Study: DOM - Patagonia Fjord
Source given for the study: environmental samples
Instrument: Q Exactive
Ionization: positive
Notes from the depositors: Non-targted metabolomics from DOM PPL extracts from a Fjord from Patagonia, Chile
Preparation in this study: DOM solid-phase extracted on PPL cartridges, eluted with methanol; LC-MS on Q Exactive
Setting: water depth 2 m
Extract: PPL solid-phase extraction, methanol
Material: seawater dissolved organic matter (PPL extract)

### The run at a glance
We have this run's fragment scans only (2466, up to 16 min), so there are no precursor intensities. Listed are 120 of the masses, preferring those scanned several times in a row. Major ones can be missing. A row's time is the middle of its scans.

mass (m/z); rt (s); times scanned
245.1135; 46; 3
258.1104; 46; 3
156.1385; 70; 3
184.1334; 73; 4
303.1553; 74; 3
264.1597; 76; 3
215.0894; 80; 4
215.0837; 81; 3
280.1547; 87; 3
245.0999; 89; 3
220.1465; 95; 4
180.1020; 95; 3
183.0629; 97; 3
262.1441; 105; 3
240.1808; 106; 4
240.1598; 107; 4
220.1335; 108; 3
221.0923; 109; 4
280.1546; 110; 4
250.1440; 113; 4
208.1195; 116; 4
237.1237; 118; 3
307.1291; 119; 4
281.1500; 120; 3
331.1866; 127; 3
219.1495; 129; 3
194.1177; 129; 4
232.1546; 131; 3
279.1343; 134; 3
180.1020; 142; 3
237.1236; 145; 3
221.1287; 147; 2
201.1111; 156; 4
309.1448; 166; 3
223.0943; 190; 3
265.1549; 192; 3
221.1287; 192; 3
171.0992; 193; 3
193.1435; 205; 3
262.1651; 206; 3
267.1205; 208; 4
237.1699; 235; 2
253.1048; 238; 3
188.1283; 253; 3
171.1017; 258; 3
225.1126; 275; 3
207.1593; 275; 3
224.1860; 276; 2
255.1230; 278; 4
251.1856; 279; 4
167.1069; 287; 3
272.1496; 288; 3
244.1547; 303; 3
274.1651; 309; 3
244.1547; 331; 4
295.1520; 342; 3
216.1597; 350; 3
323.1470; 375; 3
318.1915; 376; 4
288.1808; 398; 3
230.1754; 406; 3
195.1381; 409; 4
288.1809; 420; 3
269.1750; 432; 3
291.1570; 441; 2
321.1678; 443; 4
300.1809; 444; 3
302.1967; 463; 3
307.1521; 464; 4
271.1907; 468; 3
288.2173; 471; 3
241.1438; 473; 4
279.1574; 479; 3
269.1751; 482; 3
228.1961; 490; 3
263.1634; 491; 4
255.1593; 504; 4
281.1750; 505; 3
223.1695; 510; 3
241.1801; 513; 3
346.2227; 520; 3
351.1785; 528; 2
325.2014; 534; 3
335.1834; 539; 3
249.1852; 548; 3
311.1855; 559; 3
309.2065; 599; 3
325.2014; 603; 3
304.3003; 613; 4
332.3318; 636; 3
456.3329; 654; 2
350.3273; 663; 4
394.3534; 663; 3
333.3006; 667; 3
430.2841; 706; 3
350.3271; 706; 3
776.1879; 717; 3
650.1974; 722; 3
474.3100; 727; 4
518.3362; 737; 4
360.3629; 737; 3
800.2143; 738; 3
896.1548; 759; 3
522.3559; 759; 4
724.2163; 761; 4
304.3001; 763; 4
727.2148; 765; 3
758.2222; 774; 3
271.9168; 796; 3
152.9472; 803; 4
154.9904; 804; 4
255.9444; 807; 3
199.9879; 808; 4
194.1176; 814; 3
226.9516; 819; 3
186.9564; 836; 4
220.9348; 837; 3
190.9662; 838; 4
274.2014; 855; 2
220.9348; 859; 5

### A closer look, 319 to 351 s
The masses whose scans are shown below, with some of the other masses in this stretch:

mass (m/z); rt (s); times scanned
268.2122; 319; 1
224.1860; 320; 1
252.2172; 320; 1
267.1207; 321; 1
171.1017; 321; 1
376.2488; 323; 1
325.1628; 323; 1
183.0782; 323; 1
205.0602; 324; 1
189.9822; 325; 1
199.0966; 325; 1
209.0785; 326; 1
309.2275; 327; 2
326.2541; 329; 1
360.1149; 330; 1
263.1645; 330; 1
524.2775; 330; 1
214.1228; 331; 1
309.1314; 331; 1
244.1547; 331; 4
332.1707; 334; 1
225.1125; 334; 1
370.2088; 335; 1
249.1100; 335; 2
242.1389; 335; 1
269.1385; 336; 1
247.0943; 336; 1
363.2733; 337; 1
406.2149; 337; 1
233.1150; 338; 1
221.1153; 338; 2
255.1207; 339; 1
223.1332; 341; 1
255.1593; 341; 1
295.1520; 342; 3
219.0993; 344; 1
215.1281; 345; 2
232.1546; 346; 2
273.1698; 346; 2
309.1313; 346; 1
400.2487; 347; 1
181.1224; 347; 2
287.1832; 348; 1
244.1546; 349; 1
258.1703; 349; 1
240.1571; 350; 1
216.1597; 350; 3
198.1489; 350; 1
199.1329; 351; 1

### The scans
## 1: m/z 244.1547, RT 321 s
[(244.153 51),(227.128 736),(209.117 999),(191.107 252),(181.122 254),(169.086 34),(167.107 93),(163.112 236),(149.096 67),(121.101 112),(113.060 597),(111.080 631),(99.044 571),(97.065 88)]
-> The ion is C12H22NO4+. Confidence 1.00.
Annotated peaks: 244.153 precursor; 227.128 C12H19O4+; 209.117 C12H17O3+; 191.107 C12H15O2+; 181.122 C11H17O2+; 167.107 C10H15O2+; 163.112 C11H15O+; 149.096 C10H13O+; 113.060 C6H9O2+; 111.080 C7H11O+; 99.044 C5H7O2+; 97.065 C6H9O+

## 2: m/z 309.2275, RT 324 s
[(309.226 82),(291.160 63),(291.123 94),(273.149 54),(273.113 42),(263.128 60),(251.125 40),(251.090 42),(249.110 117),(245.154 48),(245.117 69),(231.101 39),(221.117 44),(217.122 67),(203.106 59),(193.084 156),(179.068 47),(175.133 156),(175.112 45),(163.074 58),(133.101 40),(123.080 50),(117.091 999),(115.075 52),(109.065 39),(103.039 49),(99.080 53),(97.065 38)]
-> Tentative composition C15H33O6+. Confidence 0.82.
Annotated peaks: 309.226 precursor; 175.133 C9H19O3+; 117.091 C6H13O2+; 115.075 C6H11O2+; 103.039 C4H7O3+; 99.080 C6H11O+
Structure candidates for C15H32O6 [M+H]+, most likely first: PPG (5), CC(O)COC(C)COC(C)COC(C)COC(C)CO: 0.18; CC(O)COC(C)COCC(C)OCC(C)OCC(C)O: 0.05; none of these: 0.77

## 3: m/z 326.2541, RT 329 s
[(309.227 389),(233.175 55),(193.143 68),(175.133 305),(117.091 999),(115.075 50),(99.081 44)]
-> Tentatively PPG (5), CC(O)COC(C)COC(C)COC(C)COC(C)CO or a related isomer (C15H32O6, [M+NH4]+). Confidence 0.57.
Annotated peaks: 309.227 C15H33O6+; 233.175 C12H25O4+; 193.143 C9H21O4+; 175.133 C9H19O3+; 117.091 C6H13O2+; 115.075 C6H11O2+; 99.081 C6H11O+
Structure candidates for C15H32O6 [M+NH4]+, most likely first: PPG (5), CC(O)COC(C)COC(C)COC(C)COC(C)CO: 0.33; OCCCOCCCOCCCOCCCOCCCO: 0.22; CC(O)COCC(C)OCC(C)OCC(C)OCC(C)O (in silico): 0.06; CC(O)COC(C)COCC(C)OCC(C)OCC(C)O: 0.04; CC(O)COCC(C)OC(C)COCC(C)OC(C)CO: 0.03; none of these: 0.32

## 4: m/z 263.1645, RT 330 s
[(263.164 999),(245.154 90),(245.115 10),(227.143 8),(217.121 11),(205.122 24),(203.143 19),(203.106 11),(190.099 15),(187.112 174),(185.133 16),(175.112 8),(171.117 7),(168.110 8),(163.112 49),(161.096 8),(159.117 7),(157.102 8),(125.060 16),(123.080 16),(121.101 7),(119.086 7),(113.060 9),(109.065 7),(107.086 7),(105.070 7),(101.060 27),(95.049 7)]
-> The ion is C16H23O3+. Confidence 1.00.
Annotated peaks: 263.164 precursor; 245.154 C16H21O2+; 227.143 C16H19O+; 217.121 C14H17O2+; 205.122 C13H17O2+; 203.143 C14H19O+; 187.112 C13H15O+; 185.133 C14H17+; 175.112 C12H15O+; 163.112 C11H15O+; 161.096 C11H13O+; 159.117 C12H15+; 157.102 C12H13+; 125.060 C7H9O2+; 119.086 C9H11+; 113.060 C6H9O2+; 109.065 C7H9O+; 105.070 C8H9+; 101.060 C5H9O2+; 95.049 C6H7O+

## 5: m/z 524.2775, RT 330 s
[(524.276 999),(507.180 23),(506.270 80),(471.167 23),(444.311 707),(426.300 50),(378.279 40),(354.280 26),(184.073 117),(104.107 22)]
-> Ranked ion formulas (unconfirmed): C27H43NO7P+, score 0.90. If right, neutral C27H42NO7P, [M+H]+. If C27H43NO7P+: fragment formulas: 444.311 C27H42NO4+, 426.300 C27H40NO3+, 378.279 C26H36NO+, 184.073 C5H15NO4P+. Precursor loses HPO3 to 444.311.

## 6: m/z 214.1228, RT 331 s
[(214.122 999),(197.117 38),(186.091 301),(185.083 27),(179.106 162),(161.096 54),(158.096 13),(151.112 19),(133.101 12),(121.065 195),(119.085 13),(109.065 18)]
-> Ion C14H16NO+, likely [M+H]+ of C14H15NO; structure open. Confidence 0.75.
Annotated peaks: 214.122 precursor; 186.091 C12H12NO+; 161.096 C11H13O+; 158.096 C11H12N+; 133.101 C10H13+; 121.065 C8H9O+; 119.085 C9H11+; 109.065 C7H9O+

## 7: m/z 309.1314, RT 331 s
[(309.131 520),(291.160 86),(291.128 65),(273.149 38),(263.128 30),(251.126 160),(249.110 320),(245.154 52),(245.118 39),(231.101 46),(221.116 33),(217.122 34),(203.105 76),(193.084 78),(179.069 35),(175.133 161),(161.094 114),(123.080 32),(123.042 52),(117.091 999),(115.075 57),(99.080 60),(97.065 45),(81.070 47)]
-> Tentative composition C14H22NaO6+. This ion alone may not settle the call. Confidence 0.83.
Annotated peaks: 309.131 precursor; 251.126 C12H20NaO4+; 249.110 C12H18NaO4+; 203.105 C11H16NaO2+; 193.084 C9H14NaO3+; 175.133 C9H19O3+; 161.094 C9H14NaO+; 123.042 C5H8NaO2+; 117.091 C6H13O2+; 115.075 C6H11O2+; 99.080 C6H11O+; 97.065 C6H9O+; 81.070 C6H9+

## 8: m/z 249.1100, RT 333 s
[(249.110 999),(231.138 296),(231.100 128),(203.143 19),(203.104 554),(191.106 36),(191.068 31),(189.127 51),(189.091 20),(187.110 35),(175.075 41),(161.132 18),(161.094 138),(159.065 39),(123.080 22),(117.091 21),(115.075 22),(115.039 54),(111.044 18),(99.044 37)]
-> Ion C12H18NaO4+, likely [M+Na]+ of C12H18O4; structure open. Confidence 0.92.
Annotated peaks: 249.110 precursor; 203.104 C11H16NaO2+; 191.106 C12H15O2+; 191.068 C9H12NaO3+; 187.110 C11H16NaO+; 175.075 C11H11O2+; 161.094 C9H14NaO+; 159.065 C7H11O4+; 115.075 C6H11O2+; 115.039 C5H7O3+; 99.044 C5H7O2+

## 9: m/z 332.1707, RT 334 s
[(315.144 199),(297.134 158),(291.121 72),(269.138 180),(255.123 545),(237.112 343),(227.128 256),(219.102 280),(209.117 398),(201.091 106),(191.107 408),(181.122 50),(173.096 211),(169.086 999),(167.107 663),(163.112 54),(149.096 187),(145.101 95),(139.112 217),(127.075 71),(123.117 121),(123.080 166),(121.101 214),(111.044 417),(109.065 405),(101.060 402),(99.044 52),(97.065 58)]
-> Ion C15H26NO7+, likely [M+NH4]+ of C15H22O7; structure open. Confidence 0.94.
Annotated peaks: 315.144 C15H23O7+; 297.134 C15H21O6+; 269.138 C14H21O5+; 255.123 C13H19O5+; 237.112 C13H17O4+; 227.128 C12H19O4+; 219.102 C13H15O3+; 209.117 C12H17O3+; 201.091 C13H13O2+; 191.107 C12H15O2+; 181.122 C11H17O2+; 173.096 C12H13O+; 169.086 C9H13O3+; 167.107 C10H15O2+; 163.112 C11H15O+; 149.096 C10H13O+; 145.101 C11H13+; 139.112 C9H15O+; 127.075 C7H11O2+; 123.117 C9H15+; 111.044 C6H7O2+; 109.065 C7H9O+; 101.060 C5H9O2+; 99.044 C5H7O2+; 97.065 C6H9O+

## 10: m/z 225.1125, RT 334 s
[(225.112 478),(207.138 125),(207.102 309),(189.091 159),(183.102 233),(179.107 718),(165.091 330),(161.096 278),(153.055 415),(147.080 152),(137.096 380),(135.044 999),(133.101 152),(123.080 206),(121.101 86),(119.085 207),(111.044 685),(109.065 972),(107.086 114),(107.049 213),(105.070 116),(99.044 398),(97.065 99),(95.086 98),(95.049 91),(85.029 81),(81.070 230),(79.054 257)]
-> The ion is C12H17O4+. Confidence 1.00.
Annotated peaks: 225.112 precursor; 207.102 C12H15O3+; 189.091 C12H13O2+; 183.102 C10H15O3+; 179.107 C11H15O2+; 165.091 C10H13O2+; 161.096 C11H13O+; 153.055 C8H9O3+; 147.080 C10H11O+; 137.096 C9H13O+; 135.044 C8H7O2+; 133.101 C10H13+; 119.085 C9H11+; 111.044 C6H7O2+; 109.065 C7H9O+; 107.086 C8H11+; 107.049 C7H7O+; 105.070 C8H9+; 99.044 C5H7O2+; 97.065 C6H9O+; 95.086 C7H11+; 95.049 C6H7O+; 85.029 C4H5O2+; 81.070 C6H9+; 79.054 C6H7+

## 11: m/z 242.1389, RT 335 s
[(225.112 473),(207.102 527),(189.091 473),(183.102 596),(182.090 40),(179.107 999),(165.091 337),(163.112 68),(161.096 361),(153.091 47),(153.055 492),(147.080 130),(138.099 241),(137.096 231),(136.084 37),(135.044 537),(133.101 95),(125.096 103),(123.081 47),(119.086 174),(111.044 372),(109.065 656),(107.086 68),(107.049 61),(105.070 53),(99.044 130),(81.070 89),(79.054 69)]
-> The ion is C12H20NO4+. Confidence 1.00.
Annotated peaks: 225.112 C12H17O4+; 207.102 C12H15O3+; 189.091 C12H13O2+; 183.102 C10H15O3+; 179.107 C11H15O2+; 165.091 C10H13O2+; 163.112 C11H15O+; 161.096 C11H13O+; 153.091 C9H13O2+; 153.055 C8H9O3+; 147.080 C10H11O+; 137.096 C9H13O+; 133.101 C10H13+; 125.096 C8H13O+; 119.086 C9H11+; 111.044 C6H7O2+; 109.065 C7H9O+; 107.086 C8H11+; 107.049 C7H7O+; 105.070 C8H9+; 99.044 C5H7O2+; 81.070 C6H9+; 79.054 C6H7+

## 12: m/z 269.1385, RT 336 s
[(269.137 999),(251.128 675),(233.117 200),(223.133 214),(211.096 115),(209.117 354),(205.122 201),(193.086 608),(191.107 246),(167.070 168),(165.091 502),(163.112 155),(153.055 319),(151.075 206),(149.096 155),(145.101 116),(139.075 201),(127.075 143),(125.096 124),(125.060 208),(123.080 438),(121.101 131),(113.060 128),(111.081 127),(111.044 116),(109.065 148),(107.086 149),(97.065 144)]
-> The ion is C14H21O5+. Confidence 0.99.
Annotated peaks: 269.137 precursor; 251.128 C14H19O4+; 233.117 C14H17O3+; 223.133 C13H19O3+; 211.096 C11H15O4+; 209.117 C12H17O3+; 205.122 C13H17O2+; 193.086 C11H13O3+; 191.107 C12H15O2+; 167.070 C9H11O3+; 165.091 C10H13O2+; 163.112 C11H15O+; 153.055 C8H9O3+; 151.075 C9H11O2+; 149.096 C10H13O+; 145.101 C11H13+; 139.075 C8H11O2+; 127.075 C7H11O2+; 125.096 C8H13O+; 125.060 C7H9O2+; 113.060 C6H9O2+; 111.081 C7H11O+; 111.044 C6H7O2+; 109.065 C7H9O+; 107.086 C8H11+; 97.065 C6H9O+

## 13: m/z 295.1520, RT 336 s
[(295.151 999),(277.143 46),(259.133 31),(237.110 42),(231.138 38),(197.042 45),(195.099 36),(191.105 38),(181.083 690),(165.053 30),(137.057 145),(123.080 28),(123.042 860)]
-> Tentative composition C14H24NaO5+. Confidence 0.75.
Annotated peaks: 295.151 precursor; 237.110 C11H18NaO4+; 197.042 C7H10NaO5+; 195.099 C9H16NaO3+; 191.105 C10H16NaO2+; 181.083 C8H14NaO3+; 137.057 C6H10NaO2+; 123.042 C5H8NaO2+

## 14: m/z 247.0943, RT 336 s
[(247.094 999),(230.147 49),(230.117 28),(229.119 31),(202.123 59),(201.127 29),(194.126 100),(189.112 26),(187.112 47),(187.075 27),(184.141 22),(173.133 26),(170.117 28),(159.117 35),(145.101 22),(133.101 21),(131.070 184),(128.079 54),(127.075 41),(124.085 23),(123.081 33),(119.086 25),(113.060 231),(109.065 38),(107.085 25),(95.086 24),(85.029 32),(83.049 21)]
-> The ion is C12H16NaO4+. This ion alone may not settle the call. Confidence 0.98.
Annotated peaks: 247.094 precursor; 187.075 C12H11O2+; 145.101 C11H13+; 133.101 C10H13+; 131.070 C6H11O3+; 127.075 C7H11O2+; 119.086 C9H11+; 113.060 C6H9O2+; 109.065 C7H9O+; 107.085 C8H11+; 95.086 C7H11+; 85.029 C4H5O2+; 83.049 C5H7O+

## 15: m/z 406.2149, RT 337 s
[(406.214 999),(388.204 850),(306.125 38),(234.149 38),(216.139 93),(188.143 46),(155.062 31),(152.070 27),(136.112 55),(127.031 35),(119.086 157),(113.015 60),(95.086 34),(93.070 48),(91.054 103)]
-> Ion C23H33ClNO3+, likely [M+H]+ of C23H32ClNO3; structure open. Confidence 0.91.
Annotated peaks: 406.214 precursor; 388.204 C23H31ClNO2+; 306.125 C17H21ClNO2+; 234.149 C14H20NO2+; 216.139 C14H18NO+; 188.143 C13H18N+; 136.112 C9H14N+; 127.031 C7H8Cl+; 119.086 C9H11+; 113.015 C6H6Cl+; 93.070 C7H9+; 91.054 C7H7+
Structure candidates for C23H32ClNO3 [M+H]+, most likely first: halichlorine, CC1C=CC(O)C=C(Cl)CCOC(=O)C2=CCC3CCCC4(CCCC14)N3C2: 0.19; none of these: 0.81

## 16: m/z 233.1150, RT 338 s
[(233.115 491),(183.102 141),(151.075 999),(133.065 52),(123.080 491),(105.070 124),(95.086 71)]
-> The ion is C12H18NaO3+. This ion alone may not settle the call. Confidence 0.98.
Annotated peaks: 233.115 precursor; 183.102 C10H15O3+; 151.075 C9H11O2+; 133.065 C9H9O+; 105.070 C8H9+; 95.086 C7H11+

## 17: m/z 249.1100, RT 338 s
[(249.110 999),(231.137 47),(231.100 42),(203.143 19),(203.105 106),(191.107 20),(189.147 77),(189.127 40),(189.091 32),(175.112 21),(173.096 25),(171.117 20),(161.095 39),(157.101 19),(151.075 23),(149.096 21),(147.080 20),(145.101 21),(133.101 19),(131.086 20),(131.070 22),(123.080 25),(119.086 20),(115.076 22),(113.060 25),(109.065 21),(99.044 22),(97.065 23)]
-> Ion C12H18NaO4+, likely [M+Na]+ of C12H18O4; structure open. A better scan would help confirm this. Confidence 0.91.
Annotated peaks: 249.110 precursor; 203.105 C11H16NaO2+; 191.107 C12H15O2+; 189.091 C12H13O2+; 175.112 C12H15O+; 173.096 C12H13O+; 161.095 C11H13O+; 157.101 C12H13+; 151.075 C9H11O2+; 149.096 C10H13O+; 147.080 C10H11O+; 145.101 C11H13+; 133.101 C10H13+; 131.086 C10H11+; 131.070 C6H11O3+; 119.086 C9H11+; 115.076 C6H11O2+; 113.060 C6H9O2+; 109.065 C7H9O+; 99.044 C5H7O2+; 97.065 C6H9O+

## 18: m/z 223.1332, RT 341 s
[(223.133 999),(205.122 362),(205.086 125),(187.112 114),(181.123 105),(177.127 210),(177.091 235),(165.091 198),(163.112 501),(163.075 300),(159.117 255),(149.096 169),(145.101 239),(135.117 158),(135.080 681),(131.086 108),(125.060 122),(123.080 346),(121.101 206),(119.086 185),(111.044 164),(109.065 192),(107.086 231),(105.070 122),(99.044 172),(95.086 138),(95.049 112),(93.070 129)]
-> The ion is C13H19O3+. Confidence 1.00.
Annotated peaks: 223.133 precursor; 205.122 C13H17O2+; 187.112 C13H15O+; 181.123 C11H17O2+; 177.127 C12H17O+; 177.091 C11H13O2+; 165.091 C10H13O2+; 163.112 C11H15O+; 163.075 C10H11O2+; 159.117 C12H15+; 149.096 C10H13O+; 145.101 C11H13+; 135.117 C10H15+; 135.080 C9H11O+; 131.086 C10H11+; 125.060 C7H9O2+; 119.086 C9H11+; 111.044 C6H7O2+; 109.065 C7H9O+; 107.086 C8H11+; 105.070 C8H9+; 99.044 C5H7O2+; 95.086 C7H11+; 95.049 C6H7O+; 93.070 C7H9+

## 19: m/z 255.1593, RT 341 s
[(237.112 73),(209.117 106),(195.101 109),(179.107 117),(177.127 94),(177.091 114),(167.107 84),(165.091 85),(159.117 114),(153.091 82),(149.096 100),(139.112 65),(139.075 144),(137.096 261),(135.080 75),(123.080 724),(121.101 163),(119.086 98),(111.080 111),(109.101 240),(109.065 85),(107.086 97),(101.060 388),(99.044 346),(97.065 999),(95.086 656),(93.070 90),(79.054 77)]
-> The ion is C14H23O4+. Confidence 0.94.
Annotated peaks: 209.117 C12H17O3+; 195.101 C11H15O3+; 179.107 C11H15O2+; 177.127 C12H17O+; 177.091 C11H13O2+; 167.107 C10H15O2+; 165.091 C10H13O2+; 159.117 C12H15+; 153.091 C9H13O2+; 149.096 C10H13O+; 139.112 C9H15O+; 139.075 C8H11O2+; 137.096 C9H13O+; 135.080 C9H11O+; 119.086 C9H11+; 111.080 C7H11O+; 109.101 C8H13+; 109.065 C7H9O+; 107.086 C8H11+; 101.060 C5H9O2+; 99.044 C5H7O2+; 97.065 C6H9O+; 95.086 C7H11+; 93.070 C7H9+; 79.054 C6H7+

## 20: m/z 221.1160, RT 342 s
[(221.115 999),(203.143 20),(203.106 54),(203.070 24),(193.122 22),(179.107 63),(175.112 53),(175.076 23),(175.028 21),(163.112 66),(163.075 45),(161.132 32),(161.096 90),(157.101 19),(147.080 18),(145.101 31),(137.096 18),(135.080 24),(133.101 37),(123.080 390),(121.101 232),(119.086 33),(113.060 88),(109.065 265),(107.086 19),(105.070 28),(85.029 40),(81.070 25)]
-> Ion C11H18NaO3+, likely [M+Na]+ of C11H18O3; structure open. Confidence 0.82.
Annotated peaks: 221.115 precursor; 179.107 C11H15O2+; 163.112 C11H15O+; 161.096 C11H13O+; 147.080 C10H11O+; 145.101 C11H13+; 137.096 C9H13O+; 135.080 C9H11O+; 133.101 C10H13+; 119.086 C9H11+; 113.060 C6H9O2+; 109.065 C7H9O+; 107.086 C8H11+; 105.070 C8H9+; 85.029 C4H5O2+; 81.070 C6H9+

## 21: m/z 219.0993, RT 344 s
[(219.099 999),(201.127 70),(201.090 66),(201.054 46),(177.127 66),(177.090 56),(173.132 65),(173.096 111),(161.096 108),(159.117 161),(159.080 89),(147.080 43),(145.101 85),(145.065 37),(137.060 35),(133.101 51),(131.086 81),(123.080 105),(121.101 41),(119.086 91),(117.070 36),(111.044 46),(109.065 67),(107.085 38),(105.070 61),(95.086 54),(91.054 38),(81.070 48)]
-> Ion C11H16NaO3+, likely [M+Na]+ of C11H16O3; structure open. Confidence 0.77.
Annotated peaks: 219.099 precursor; 161.096 C11H13O+; 159.080 C11H11O+; 147.080 C10H11O+; 145.101 C11H13+; 145.065 C10H9O+; 137.060 C8H9O2+; 133.101 C10H13+; 131.086 C10H11+; 119.086 C9H11+; 117.070 C9H9+; 111.044 C6H7O2+; 109.065 C7H9O+; 107.085 C8H11+; 105.070 C8H9+; 95.086 C7H11+; 91.054 C7H7+; 81.070 C6H9+

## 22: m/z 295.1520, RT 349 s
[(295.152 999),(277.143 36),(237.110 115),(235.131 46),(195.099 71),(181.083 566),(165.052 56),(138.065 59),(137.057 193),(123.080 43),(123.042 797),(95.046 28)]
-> Tentative composition C14H24NaO5+. Confidence 0.75.
Annotated peaks: 295.152 precursor; 237.110 C11H18NaO4+; 235.131 C12H20NaO3+; 195.099 C9H16NaO3+; 181.083 C8H14NaO3+; 165.052 C7H10NaO3+; 137.057 C6H10NaO2+; 123.042 C5H8NaO2+

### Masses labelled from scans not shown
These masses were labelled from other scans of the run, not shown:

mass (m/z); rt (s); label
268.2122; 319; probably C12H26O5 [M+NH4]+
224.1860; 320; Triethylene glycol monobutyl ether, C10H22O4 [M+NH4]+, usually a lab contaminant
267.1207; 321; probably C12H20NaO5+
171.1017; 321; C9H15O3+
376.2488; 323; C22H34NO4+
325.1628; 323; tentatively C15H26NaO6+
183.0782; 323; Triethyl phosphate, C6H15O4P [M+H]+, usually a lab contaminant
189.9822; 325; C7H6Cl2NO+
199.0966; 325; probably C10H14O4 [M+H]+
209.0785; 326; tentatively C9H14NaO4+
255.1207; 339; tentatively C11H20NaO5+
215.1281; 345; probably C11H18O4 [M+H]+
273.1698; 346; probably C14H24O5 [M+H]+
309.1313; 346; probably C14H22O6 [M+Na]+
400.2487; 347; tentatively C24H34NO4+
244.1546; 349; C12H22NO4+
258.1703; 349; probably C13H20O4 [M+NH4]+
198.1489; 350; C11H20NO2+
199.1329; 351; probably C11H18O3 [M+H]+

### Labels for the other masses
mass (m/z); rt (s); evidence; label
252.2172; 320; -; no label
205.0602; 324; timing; probably [M+Na]+ of the molecule that gives 183.0782 (Triethyl phosphate), usually a lab contaminant
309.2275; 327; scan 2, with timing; probably [M+H]+ of the molecule that gives 326.2541 (tentatively PPG (5) or an isomer), usually a lab contaminant
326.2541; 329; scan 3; tentatively PPG (5) or an isomer, C15H32O6 [M+NH4]+, usually a lab contaminant
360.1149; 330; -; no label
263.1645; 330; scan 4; C16H23O3+
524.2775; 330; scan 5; no label
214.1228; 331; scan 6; probably C14H15NO [M+H]+
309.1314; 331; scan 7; tentatively C14H22NaO6+
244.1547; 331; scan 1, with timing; probably [M+NH4]+ of the molecule that gives 249.1100 (C12H18O4)
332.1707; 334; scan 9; probably C15H22O7 [M+NH4]+
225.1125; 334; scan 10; C12H17O4+
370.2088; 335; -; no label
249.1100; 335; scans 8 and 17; probably C12H18O4 [M+Na]+
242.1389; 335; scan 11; C12H20NO4+
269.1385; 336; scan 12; C14H21O5+
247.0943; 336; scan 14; probably C12H16NaO4+
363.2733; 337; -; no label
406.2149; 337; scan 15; probably C23H32ClNO3 [M+H]+
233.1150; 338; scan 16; probably C12H18NaO3+
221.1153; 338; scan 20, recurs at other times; probably C11H18O3 [M+Na]+ (perhaps background, or a peak's tail)
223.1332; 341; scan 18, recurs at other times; C13H19O3+ (perhaps background, or a peak's tail)
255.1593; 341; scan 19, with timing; probably [M+H-H2O]+ of the molecule that gives 273.1698 (C14H24O5)
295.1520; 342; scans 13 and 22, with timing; probably [M+Na]+ of the molecule that gives 273.1698 (C14H24O5)
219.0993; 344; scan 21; probably C11H16O3 [M+Na]+
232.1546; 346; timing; probably [M+NH4]+ of the molecule that gives 215.1281 (C11H18O4)
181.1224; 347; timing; probably [M+H-H2O]+ of the molecule that gives 199.1329 (C11H18O3)
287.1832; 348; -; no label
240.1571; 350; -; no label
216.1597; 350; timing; probably [M+NH4]+ of the molecule that gives 199.1329 (C11H18O3)

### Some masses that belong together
- At 323 s, 2 masses probably come from one molecule, Triethyl phosphate (C6H15O4P), usually a lab contaminant: 183.0782 [M+H]+ and 205.0602 [M+Na]+.
- At 329 s, 2 masses probably come from one molecule, tentatively PPG (5) or an isomer (C15H32O6), usually a lab contaminant: 326.2541 [M+NH4]+ and 309.2275 [M+H]+.
- At 335 s, 2 masses probably come from one molecule, C12H18O4: 249.1100 [M+Na]+ and 244.1547 [M+NH4]+.
- At 345 s, 2 masses probably come from one molecule, C11H18O4: 215.1281 [M+H]+ and 232.1546 [M+NH4]+.
- At 346 s, 3 masses probably come from one molecule, C14H24O5: 273.1698 [M+H]+, 295.1520 [M+Na]+ and 255.1593 [M+H-H2O]+.
- At 351 s, 3 masses probably come from one molecule, C11H18O3: 199.1329 [M+H]+, 216.1597 [M+NH4]+ and 181.1224 [M+H-H2O]+.